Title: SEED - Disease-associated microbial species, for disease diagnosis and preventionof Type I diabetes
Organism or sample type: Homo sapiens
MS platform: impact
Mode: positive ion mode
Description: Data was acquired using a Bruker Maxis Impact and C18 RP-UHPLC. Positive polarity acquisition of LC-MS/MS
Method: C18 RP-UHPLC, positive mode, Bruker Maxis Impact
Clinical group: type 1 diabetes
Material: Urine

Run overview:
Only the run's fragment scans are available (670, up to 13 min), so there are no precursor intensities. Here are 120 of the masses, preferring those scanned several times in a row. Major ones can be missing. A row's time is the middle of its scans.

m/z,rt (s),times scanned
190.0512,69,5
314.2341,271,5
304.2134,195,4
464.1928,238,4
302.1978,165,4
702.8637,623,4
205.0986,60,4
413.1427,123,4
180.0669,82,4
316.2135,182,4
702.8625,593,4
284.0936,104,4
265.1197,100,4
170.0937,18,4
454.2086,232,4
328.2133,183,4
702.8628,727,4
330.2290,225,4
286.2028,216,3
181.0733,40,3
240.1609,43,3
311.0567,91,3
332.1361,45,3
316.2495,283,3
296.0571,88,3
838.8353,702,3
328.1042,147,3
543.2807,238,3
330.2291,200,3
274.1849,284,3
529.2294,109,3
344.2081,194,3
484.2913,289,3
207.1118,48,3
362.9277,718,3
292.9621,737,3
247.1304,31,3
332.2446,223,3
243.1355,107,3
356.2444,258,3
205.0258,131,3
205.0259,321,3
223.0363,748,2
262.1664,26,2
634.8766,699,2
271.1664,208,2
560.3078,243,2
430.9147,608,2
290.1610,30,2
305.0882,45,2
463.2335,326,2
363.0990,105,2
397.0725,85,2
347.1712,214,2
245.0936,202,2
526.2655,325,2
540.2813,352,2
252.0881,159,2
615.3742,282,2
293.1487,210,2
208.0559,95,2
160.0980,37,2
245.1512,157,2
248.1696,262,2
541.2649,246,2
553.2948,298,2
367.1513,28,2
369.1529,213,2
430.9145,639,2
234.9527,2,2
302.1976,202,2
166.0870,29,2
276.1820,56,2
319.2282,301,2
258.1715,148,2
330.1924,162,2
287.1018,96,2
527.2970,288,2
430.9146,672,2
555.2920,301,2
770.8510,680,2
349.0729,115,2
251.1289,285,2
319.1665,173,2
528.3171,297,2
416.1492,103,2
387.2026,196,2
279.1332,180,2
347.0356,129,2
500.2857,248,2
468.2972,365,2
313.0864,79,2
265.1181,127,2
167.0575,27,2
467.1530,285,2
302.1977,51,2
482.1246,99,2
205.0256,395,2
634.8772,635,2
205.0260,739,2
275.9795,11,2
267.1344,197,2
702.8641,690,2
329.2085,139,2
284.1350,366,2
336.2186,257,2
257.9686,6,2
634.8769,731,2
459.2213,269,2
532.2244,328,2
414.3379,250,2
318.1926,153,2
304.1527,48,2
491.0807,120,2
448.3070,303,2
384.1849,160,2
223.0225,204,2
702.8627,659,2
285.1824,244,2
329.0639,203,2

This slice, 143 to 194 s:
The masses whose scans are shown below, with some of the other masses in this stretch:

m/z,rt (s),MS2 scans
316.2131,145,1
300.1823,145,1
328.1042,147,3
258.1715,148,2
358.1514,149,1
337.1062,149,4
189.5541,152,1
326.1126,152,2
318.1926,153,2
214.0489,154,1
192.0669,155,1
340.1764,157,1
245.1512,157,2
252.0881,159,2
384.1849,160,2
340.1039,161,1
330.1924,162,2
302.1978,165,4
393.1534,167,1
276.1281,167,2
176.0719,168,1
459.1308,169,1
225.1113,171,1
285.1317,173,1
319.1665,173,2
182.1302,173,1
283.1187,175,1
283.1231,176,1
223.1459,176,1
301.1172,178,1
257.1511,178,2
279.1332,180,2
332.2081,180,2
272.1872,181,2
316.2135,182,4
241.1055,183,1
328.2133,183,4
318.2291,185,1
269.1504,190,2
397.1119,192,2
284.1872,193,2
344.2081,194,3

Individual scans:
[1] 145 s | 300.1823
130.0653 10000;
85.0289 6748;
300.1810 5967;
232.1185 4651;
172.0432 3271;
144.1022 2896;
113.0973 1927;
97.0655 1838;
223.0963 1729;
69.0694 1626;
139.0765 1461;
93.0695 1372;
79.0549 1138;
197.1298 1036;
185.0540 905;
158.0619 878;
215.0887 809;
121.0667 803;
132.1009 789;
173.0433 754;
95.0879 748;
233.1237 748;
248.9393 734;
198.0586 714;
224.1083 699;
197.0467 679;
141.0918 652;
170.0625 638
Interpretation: Fragments are those of a acylcarnitine. Mass fits CAR 8:2;O, C15H25NO5, as [M+H]+.
Peak formulas, by exact mass: 69.0694 C5H9+; 79.0549 C6H7+; 85.0289 C4H5O2+; 93.0695 C7H9+; 97.0655 C6H9O+; 113.0973 C7H13O+; 130.0653 C9H8N+; 139.0765 C8H11O2+; 141.0918 C8H13O2+; 144.1022 C7H14NO2+; 158.0619 C10H8NO+; 223.0963 C12H15O4+; 232.1185 C10H18NO5+ (C5H8 lost); 300.1810 C15H26NO5+ precursor

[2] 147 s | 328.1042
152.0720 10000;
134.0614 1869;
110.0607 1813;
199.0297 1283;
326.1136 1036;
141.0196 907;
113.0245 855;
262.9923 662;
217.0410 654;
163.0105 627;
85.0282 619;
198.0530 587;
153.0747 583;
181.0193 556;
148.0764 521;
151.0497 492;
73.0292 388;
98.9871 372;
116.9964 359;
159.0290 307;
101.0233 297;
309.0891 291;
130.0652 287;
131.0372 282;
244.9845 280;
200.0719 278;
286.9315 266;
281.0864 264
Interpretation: Ion C14H18NO8+, likely [M+H]+ of C14H17NO8; structure open. Estimated probability 0.97. Class: Organooxygen compounds.
Chance of each structure for C14H17NO8 [M+H]+: CC(=O)Nc1ccccc1OC1OC(C(=O)O)C(O)C(O)C1O: 0.28; Acetaminophen glucuronide, CC(=O)Nc1ccc(OC2OC(C(=O)O)C(O)C(O)C2O)cc1: 0.20; something else: 0.52
Peak formulas, by exact mass: 85.0282 C4H5O2+; 110.0607 C6H8NO+; 113.0245 C5H5O3+; 134.0614 C8H8NO+; 141.0196 C6H5O4+; 148.0764 C9H10NO+; 152.0720 C8H10NO2+

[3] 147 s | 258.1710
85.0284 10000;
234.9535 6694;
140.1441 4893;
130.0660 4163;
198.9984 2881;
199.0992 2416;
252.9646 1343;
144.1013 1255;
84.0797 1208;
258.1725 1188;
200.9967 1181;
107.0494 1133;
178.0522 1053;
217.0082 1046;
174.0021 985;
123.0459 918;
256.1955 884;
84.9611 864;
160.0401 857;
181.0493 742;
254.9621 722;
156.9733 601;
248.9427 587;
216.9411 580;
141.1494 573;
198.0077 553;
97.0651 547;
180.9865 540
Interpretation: acylcarnitine; CAR 6:1; C13H23NO4; [M+H]+.
Peak formulas, by exact mass: 85.0284 C4H5O2+; 97.0651 C6H9O+; 107.0494 C7H7O+; 123.0459 C7H7O2+; 130.0660 C9H8N+; 140.1441 C9H18N+; 258.1725 C13H24NO4+ precursor

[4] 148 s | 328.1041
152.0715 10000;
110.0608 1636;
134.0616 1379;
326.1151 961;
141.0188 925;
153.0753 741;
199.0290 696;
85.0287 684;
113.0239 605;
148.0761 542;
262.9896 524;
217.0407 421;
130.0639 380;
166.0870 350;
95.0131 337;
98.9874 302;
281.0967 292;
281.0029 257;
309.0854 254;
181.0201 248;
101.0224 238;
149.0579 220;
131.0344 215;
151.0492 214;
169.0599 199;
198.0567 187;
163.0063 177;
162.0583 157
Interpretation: C14H17NO8, [M+H]+: Acetaminophen glucuronide or an isomer (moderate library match). C1(C(=O)O)OC(Oc2ccc(N=C(C)O)cc2)C(O)C(O)C1O.
Peak formulas, by exact mass: 85.0287 C4H5O2+; 95.0131 C5H3O2+; 110.0608 C6H8NO+; 113.0239 C5H5O3+; 141.0188 C6H5O4+; 152.0715 C8H10NO2+

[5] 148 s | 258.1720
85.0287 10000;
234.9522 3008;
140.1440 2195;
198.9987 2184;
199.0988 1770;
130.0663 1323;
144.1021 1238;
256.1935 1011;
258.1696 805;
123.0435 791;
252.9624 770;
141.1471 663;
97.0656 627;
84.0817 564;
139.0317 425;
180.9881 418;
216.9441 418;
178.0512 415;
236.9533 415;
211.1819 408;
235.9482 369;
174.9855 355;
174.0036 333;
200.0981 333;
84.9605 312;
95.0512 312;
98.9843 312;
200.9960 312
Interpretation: Lipid: CAR 6:1 (C13H23NO4, [M+H]+).
Peak formulas, by exact mass: 84.0817 C5H10N+; 85.0287 C4H5O2+; 97.0656 C6H9O+; 123.0435 C7H7O2+; 130.0663 C9H8N+; 140.1440 C9H18N+; 144.1021 C7H14NO2+; 199.0988 C10H15O4+ (C3H9N lost); 258.1696 C13H24NO4+ precursor

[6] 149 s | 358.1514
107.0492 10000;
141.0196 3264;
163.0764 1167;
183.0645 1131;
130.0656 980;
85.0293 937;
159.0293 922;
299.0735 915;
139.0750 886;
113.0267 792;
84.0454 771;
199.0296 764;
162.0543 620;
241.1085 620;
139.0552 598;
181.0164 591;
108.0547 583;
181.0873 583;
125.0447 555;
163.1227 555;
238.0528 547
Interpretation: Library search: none. No formula scored well. By mass alone: 130.0656 C9H8N+, 85.0293 C4H5O2+, 84.0454 C4H6NO+.

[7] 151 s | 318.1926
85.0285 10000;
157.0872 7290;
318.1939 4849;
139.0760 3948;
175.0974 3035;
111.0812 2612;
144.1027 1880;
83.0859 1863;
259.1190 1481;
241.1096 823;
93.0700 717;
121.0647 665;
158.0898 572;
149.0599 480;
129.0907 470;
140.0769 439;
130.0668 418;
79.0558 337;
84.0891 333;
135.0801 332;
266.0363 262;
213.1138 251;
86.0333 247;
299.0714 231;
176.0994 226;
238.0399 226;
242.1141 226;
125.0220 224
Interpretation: acylcarnitine; CAR 8:1;O2; C15H27NO6; [M+H]+.
Peak formulas, by exact mass: 83.0859 C6H11+; 85.0285 C4H5O2+; 93.0700 C7H9+; 111.0812 C7H11O+; 121.0647 C8H9O+; 129.0907 C7H13O2+; 130.0668 C9H8N+; 139.0760 C8H11O2+; 144.1027 C7H14NO2+; 149.0599 C9H9O2+; 157.0872 C8H13O3+; 175.0974 C8H15O4+; 241.1096 C12H17O5+; 259.1190 C12H19O6+ (C3H9N lost); 318.1939 C15H28NO6+ precursor

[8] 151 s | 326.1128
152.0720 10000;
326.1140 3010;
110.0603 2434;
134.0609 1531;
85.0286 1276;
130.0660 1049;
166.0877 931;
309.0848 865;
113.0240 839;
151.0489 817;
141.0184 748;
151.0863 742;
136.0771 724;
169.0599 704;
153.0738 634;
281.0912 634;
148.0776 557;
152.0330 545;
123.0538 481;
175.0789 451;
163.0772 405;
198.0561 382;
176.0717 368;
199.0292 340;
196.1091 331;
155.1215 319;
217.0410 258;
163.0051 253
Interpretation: Best ion formula, uncertain: C15H17N3NaO4+. This scan alone may not settle the call. Estimated probability 0.64.
Chance of each structure for C15H17N3O4 [M+Na]+: indol-3-ylacetylglutamine, NC(=O)CCC(NC(=O)Cc1c[nH]c2ccccc12)C(=O)O: 0.19; something else: 0.81
Peak formulas, by exact mass: 85.0286 C4H5O2+; 110.0603 C6H8NO+; 113.0240 C5H5O3+; 123.0538 C4H8N2NaO+; 130.0660 C9H8N+; 134.0609 C8H8NO+; 136.0771 C8H10NO+; 141.0184 C6H5O4+; 148.0776 C9H10NO+; 151.0489 C5H8N2NaO2+; 151.0863 C8H11N2O+; 152.0330 C5H7NNaO3+; 152.0720 C8H10NO2+; 163.0772 C10H11O2+; 166.0877 C9H12NO2+; 169.0599 C5H10N2NaO3+; 281.0912 C14H14N2NaO3+ (CH3NO lost); 309.0848 C15H14N2NaO4+ (NH3 lost); 326.1140 C15H17N3NaO4+ precursor

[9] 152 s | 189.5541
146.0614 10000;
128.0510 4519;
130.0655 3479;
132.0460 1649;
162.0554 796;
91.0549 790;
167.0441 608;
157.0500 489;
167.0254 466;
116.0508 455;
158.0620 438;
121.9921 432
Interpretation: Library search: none. No formula scored well.

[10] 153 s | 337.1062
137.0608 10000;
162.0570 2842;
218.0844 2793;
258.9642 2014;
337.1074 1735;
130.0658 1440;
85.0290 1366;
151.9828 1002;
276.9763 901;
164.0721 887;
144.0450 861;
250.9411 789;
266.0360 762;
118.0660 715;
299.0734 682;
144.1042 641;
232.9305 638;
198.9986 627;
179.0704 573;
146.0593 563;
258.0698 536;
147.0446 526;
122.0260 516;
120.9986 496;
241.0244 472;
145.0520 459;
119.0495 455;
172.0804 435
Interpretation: [M+Na]+ of C18H18O5, probably Diethylene glycol dibenzoate, O=C(OCCOCCOC(=O)c1ccccc1)c1ccccc1. Another ion of the same compound would help confirm this. Estimated probability 0.76.
Peak formulas, by exact mass: 85.0290 C4H5O2+; 119.0495 C8H7O+; 137.0608 C8H9O2+ from *COC(=O)c1ccccc1; 147.0446 C9H7O2+; 179.0704 C10H11O3+ from *COCCOC(=O)c1ccccc1; 337.1074 C18H18NaO5+ precursor

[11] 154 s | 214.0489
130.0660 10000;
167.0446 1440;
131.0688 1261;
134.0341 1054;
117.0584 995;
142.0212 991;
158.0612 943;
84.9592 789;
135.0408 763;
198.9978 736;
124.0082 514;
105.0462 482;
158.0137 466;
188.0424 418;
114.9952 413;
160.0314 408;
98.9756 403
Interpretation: Best ion formula, uncertain: C10H9NNaO3+. Estimated probability 0.66. Class: Indoles and derivatives.
Chance of each structure for C10H9NO3 [M+Na]+: 2-(1H-indol-3-yl)ethaneperoxoic acid, O=C(Cc1c[nH]c2ccccc12)OO: 0.38; 5-hydroxyindole-3-acetic acid, O=C(O)Cc1c[nH]c2ccc(O)cc12: 0.05; something else: 0.57
Peak formulas, by exact mass: 130.0660 C9H8N+ (CHNaO3 lost)

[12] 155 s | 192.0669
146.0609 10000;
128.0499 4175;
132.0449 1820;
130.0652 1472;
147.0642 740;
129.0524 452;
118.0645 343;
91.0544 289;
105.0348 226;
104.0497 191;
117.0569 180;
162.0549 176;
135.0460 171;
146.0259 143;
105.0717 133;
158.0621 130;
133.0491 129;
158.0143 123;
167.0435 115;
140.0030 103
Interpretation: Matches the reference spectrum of (2-oxo-2,3-dihydro-1H-indol-3-yl)acetic acid. Formula C10H9NO3, ion [M+H]+, structure O=C(O)CC1C(O)=Nc2ccccc21. The spectrum does not separate it from 2-oxo-1,2,3,4-tetrahydroquinoline-4-carboxylic acid (O=C1CC(C(=O)O)c2ccccc2N1).
Peak formulas, by exact mass: 91.0544 C7H7+; 104.0497 C7H6N+ (C3H4O3 lost); 128.0499 C9H6N+ (CH2O2 + H2O lost); 132.0449 C8H6NO+ (C2H4O2 lost); 146.0609 C9H8NO+ (CH2O2 lost)

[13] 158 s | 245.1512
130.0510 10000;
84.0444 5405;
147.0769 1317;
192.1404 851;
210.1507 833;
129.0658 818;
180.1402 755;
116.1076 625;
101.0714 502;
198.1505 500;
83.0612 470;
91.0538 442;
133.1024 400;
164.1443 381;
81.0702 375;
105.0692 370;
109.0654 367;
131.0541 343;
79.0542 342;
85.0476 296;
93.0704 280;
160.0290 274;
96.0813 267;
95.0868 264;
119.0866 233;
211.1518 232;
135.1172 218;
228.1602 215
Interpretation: [M+H]+ of C11H20N2O4, probably hexanoylglutamine, CCCCCC(=O)NC(CCC(N)=O)C(=O)O. Estimated probability 0.74. Class: Carboxylic acids and derivatives.
Chance of each structure for C11H20N2O4 [M+H]+: hexanoylglutamine, CCCCCC(=O)NC(CCC(N)=O)C(=O)O: 0.74; something else: 0.26
Peak formulas, by exact mass: 83.0612 C4H7N2+; 84.0444 C4H6NO+; 91.0538 C7H7+; 101.0714 C4H9N2O+; 116.1076 C6H14NO+ from *NC(=O)CCCCC; 129.0658 C5H9N2O2+; 130.0510 C5H8NO3+ from *C(CCC(N)=O)C(=O)O; 133.1024 C10H13+; 147.0769 C5H11N2O3+ from *NC(CCC(N)=O)C(=O)O

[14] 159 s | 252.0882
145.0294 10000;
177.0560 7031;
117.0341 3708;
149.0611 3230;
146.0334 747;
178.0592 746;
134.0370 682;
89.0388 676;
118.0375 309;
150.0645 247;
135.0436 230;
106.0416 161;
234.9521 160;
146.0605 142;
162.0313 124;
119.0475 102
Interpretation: The ion is C12H14NO5+. Estimated probability 0.99.
Peak formulas, by exact mass: 89.0388 C7H5+; 117.0341 C8H5O+; 145.0294 C9H5O2+; 149.0611 C9H9O2+; 177.0560 C10H9O3+ (C2H5NO2 lost)

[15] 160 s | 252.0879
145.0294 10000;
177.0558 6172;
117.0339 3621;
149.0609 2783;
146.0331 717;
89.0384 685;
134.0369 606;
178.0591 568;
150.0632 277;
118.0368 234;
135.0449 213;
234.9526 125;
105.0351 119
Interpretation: The ion is C12H14NO5+. Estimated probability 0.99.
Peak formulas, by exact mass: 89.0384 C7H5+; 117.0339 C8H5O+; 145.0294 C9H5O2+; 149.0609 C9H9O2+; 177.0558 C10H9O3+ (C2H5NO2 lost)

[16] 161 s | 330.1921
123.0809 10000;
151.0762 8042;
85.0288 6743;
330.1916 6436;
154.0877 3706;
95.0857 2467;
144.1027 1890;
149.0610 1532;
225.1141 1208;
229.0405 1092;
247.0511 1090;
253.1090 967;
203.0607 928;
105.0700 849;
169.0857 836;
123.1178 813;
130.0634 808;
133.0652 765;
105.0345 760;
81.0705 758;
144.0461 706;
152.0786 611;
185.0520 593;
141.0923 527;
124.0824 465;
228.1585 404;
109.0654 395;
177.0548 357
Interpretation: Lipid: CAR 9:2;O2 (C16H27NO6, [M+H]+).
Peak formulas, by exact mass: 81.0705 C6H9+; 85.0288 C4H5O2+; 95.0857 C7H11+; 105.0345 C7H5O+; 105.0700 C8H9+; 123.0809 C8H11O+; 123.1178 C9H15+; 133.0652 C9H9O+; 141.0923 C8H13O2+; 144.0461 C9H6NO+; 144.1027 C7H14NO2+; 149.0610 C9H9O2+; 151.0762 C9H11O2+; 154.0877 C8H12NO2+; 169.0857 C9H13O3+; 225.1141 C12H17O4+; 253.1090 C13H17O5+; 330.1916 C16H28NO6+ precursor

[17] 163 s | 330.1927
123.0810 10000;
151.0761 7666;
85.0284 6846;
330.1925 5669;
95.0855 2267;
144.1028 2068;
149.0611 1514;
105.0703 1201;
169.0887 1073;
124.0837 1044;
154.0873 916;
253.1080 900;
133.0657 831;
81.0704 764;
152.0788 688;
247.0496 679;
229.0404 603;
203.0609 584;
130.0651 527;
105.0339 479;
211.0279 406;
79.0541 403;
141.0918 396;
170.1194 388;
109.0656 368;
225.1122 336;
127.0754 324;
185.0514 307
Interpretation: CAR 9:2;O2, C16H27NO6, [M+H]+; acylcarnitine by its class-specific fragments.
Peak formulas, by exact mass: 79.0541 C6H7+; 81.0704 C6H9+; 85.0284 C4H5O2+; 95.0855 C7H11+; 105.0339 C7H5O+; 105.0703 C8H9+; 123.0810 C8H11O+; 130.0651 C9H8N+; 133.0657 C9H9O+; 144.1028 C7H14NO2+; 149.0611 C9H9O2+; 151.0761 C9H11O2+; 154.0873 C8H12NO2+; 169.0887 C12H11N+•; 253.1080 C13H17O5+; 330.1925 C16H28NO6+ precursor

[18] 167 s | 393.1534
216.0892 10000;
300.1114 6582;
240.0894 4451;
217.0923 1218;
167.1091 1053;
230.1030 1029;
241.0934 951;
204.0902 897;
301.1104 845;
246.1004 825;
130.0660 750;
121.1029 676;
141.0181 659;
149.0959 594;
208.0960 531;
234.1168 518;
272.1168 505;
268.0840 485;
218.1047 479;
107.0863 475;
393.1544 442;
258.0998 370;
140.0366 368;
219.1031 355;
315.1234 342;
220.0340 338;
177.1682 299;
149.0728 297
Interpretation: Tentatively COC(=O)NC(C(=O)OC)C(O)Cc1c(C)nc2n(C)c3nc[nH]c3c(=O)n12 (C16H20N6O6, [M+H]+). Estimated probability 0.64.
Chance of each structure for C16H20N6O6 [M+H]+: COC(=O)NC(C(=O)OC)C(O)Cc1c(C)nc2n(C)c3nc[nH]c3c(=O)n12: 0.64; COC(=O)NC(CC(O)c1c(C)nc2n(C)c3nc[nH]c3c(=O)n12)C(=O)OC (in silico): 0.03; something else: 0.33
Peak formulas, by exact mass: 107.0863 C8H11+; 121.1029 C9H13+; 130.0660 C9H8N+; 141.0181 C6H5O4+; 149.0959 C10H13O+; 230.1030 C10H16NO5+; 246.1004 C11H12N5O2+; 272.1168 C13H14N5O2+; 300.1114 C14H14N5O3+ (C2H7NO3 lost); 393.1544 C16H21N6O6+ precursor

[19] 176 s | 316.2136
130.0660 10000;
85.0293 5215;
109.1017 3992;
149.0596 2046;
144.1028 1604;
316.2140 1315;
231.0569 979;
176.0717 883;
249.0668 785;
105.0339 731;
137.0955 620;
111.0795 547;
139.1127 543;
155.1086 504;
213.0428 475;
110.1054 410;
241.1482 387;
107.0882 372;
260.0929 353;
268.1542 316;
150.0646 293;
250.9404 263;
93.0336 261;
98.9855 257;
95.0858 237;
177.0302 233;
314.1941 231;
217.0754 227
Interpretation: Level 3: CAR 9:1;O | C16H29NO5 | [M+H]+.
Peak formulas, by exact mass: 85.0293 C4H5O2+; 105.0339 C7H5O+; 109.1017 C8H13+; 130.0660 C9H8N+; 139.1127 C9H15O+; 144.1028 C7H14NO2+; 149.0596 C9H9O2+; 155.1086 C9H15O2+; 316.2140 C16H30NO5+ precursor

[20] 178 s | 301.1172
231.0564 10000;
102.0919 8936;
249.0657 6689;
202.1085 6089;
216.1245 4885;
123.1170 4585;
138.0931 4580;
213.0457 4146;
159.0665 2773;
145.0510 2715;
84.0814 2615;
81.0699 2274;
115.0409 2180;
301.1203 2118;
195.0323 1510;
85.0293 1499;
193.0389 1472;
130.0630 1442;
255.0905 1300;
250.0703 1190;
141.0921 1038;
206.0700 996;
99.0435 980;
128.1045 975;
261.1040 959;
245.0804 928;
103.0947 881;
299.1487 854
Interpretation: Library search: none. No formula scored well. By mass alone: 138.0931 C8H12NO+, 123.1170 C9H15+, 85.0293 C4H5O2+, 84.0814 C5H10N+, 81.0699 C6H9+.

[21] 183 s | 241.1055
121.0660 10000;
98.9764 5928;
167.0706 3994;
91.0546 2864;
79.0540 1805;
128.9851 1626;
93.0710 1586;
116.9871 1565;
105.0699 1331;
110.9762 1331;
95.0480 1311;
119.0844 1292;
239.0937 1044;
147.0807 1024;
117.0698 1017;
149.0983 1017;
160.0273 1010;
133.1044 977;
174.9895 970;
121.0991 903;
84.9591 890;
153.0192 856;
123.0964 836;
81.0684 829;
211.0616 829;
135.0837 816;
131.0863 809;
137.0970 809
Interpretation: Ion C10H18NaO5+, likely [M+Na]+ of C10H18O5; structure open. Another ion of the same compound would help confirm this. Estimated probability 0.79.
Peak formulas, by exact mass: 79.0540 C6H7+; 91.0546 C7H7+; 93.0710 C7H9+; 95.0480 C4H8NaO+; 105.0699 C8H9+; 117.0698 C9H9+; 121.0660 C8H9O+; 131.0863 C10H11+; 137.0970 C9H13O+; 147.0807 C10H11O+; 167.0706 C9H11O3+

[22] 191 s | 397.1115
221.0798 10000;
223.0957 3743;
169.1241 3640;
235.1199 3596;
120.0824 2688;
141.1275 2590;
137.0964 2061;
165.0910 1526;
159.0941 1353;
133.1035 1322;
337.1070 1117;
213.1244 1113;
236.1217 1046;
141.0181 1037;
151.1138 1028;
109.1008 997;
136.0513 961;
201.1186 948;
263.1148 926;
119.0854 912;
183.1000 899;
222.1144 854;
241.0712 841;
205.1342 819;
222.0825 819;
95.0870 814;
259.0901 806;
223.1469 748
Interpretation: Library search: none. No formula scored well. Precursor loses C6H8O6 to 221.0798. By mass alone: 169.1241 C10H17O2+, 120.0824 C8H10N+, 95.0870 C7H11+.

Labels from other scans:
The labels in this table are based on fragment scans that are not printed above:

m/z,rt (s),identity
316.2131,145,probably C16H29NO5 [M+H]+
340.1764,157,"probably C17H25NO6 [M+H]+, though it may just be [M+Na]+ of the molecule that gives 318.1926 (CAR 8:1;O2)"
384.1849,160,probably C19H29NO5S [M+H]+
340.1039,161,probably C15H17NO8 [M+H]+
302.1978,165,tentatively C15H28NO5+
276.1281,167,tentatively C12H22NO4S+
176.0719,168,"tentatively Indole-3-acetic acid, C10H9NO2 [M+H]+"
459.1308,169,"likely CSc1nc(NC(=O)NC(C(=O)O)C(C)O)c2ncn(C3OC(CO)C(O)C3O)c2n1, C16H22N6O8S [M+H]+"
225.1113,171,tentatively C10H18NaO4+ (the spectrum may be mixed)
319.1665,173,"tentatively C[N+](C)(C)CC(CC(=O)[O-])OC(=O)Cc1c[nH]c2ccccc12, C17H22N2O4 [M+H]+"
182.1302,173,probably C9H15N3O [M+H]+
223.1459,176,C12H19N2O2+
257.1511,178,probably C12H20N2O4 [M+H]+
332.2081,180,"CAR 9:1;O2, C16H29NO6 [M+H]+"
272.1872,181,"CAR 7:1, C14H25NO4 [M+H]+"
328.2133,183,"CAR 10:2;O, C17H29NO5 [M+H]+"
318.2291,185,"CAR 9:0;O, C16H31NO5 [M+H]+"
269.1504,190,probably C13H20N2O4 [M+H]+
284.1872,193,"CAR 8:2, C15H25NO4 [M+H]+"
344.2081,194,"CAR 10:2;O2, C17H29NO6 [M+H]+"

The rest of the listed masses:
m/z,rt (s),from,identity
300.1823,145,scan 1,"CAR 8:2;O, C15H25NO5 [M+H]+"
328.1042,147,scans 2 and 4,"tentatively Acetaminophen glucuronide or an isomer, C14H17NO8 [M+H]+"
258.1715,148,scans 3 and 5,"CAR 6:1, C13H23NO4 [M+H]+"
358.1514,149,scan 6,not assigned
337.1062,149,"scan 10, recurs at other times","likely Diethylene glycol dibenzoate, C18H18O5 [M+Na]+, usually a lab contaminant (perhaps background, or a peak's tail)"
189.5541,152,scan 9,not assigned
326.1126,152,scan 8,tentatively C15H17N3NaO4+
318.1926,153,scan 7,"CAR 8:1;O2, C15H27NO6 [M+H]+"
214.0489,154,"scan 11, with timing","probably [M+Na]+ of the molecule that gives 192.0669 (putatively (2-oxo-2,3-dihydro-1H-indol-3-yl)acetic acid or an isomer)"
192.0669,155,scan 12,"putatively (2-oxo-2,3-dihydro-1H-indol-3-yl)acetic acid or an isomer, C10H9NO3 [M+H]+"
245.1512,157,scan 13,"likely hexanoylglutamine, C11H20N2O4 [M+H]+"
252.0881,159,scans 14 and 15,C12H14NO5+
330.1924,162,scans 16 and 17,"CAR 9:2;O2, C16H27NO6 [M+H]+"
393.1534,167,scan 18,"tentatively COC(=O)NC(C(=O)OC)C(O)Cc1c(C)nc2n(C)c3nc[nH]c3c(=O)n12, C16H20N6O6 [M+H]+"
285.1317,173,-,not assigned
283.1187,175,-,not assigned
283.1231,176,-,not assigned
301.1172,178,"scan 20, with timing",probably [M+2Na-H]+ of the molecule that gives 257.1511 (C12H20N2O4)
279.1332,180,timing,probably [M+Na]+ of the molecule that gives 257.1511 (C12H20N2O4)
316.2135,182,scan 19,"CAR 9:1;O, C16H29NO5 [M+H]+"
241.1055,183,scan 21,probably C10H18O5 [M+Na]+
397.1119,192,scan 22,not assigned

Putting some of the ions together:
- At 155 s, 2 masses probably come from one molecule, putatively (2-oxo-2,3-dihydro-1H-indol-3-yl)acetic acid or an isomer (C10H9NO3): 192.0669 [M+H]+ and 214.0489 [M+Na]+.
- At 178 s, 3 masses probably come from one molecule, C12H20N2O4: 257.1511 [M+H]+, 279.1332 [M+Na]+ and 301.1172 [M+2Na-H]+.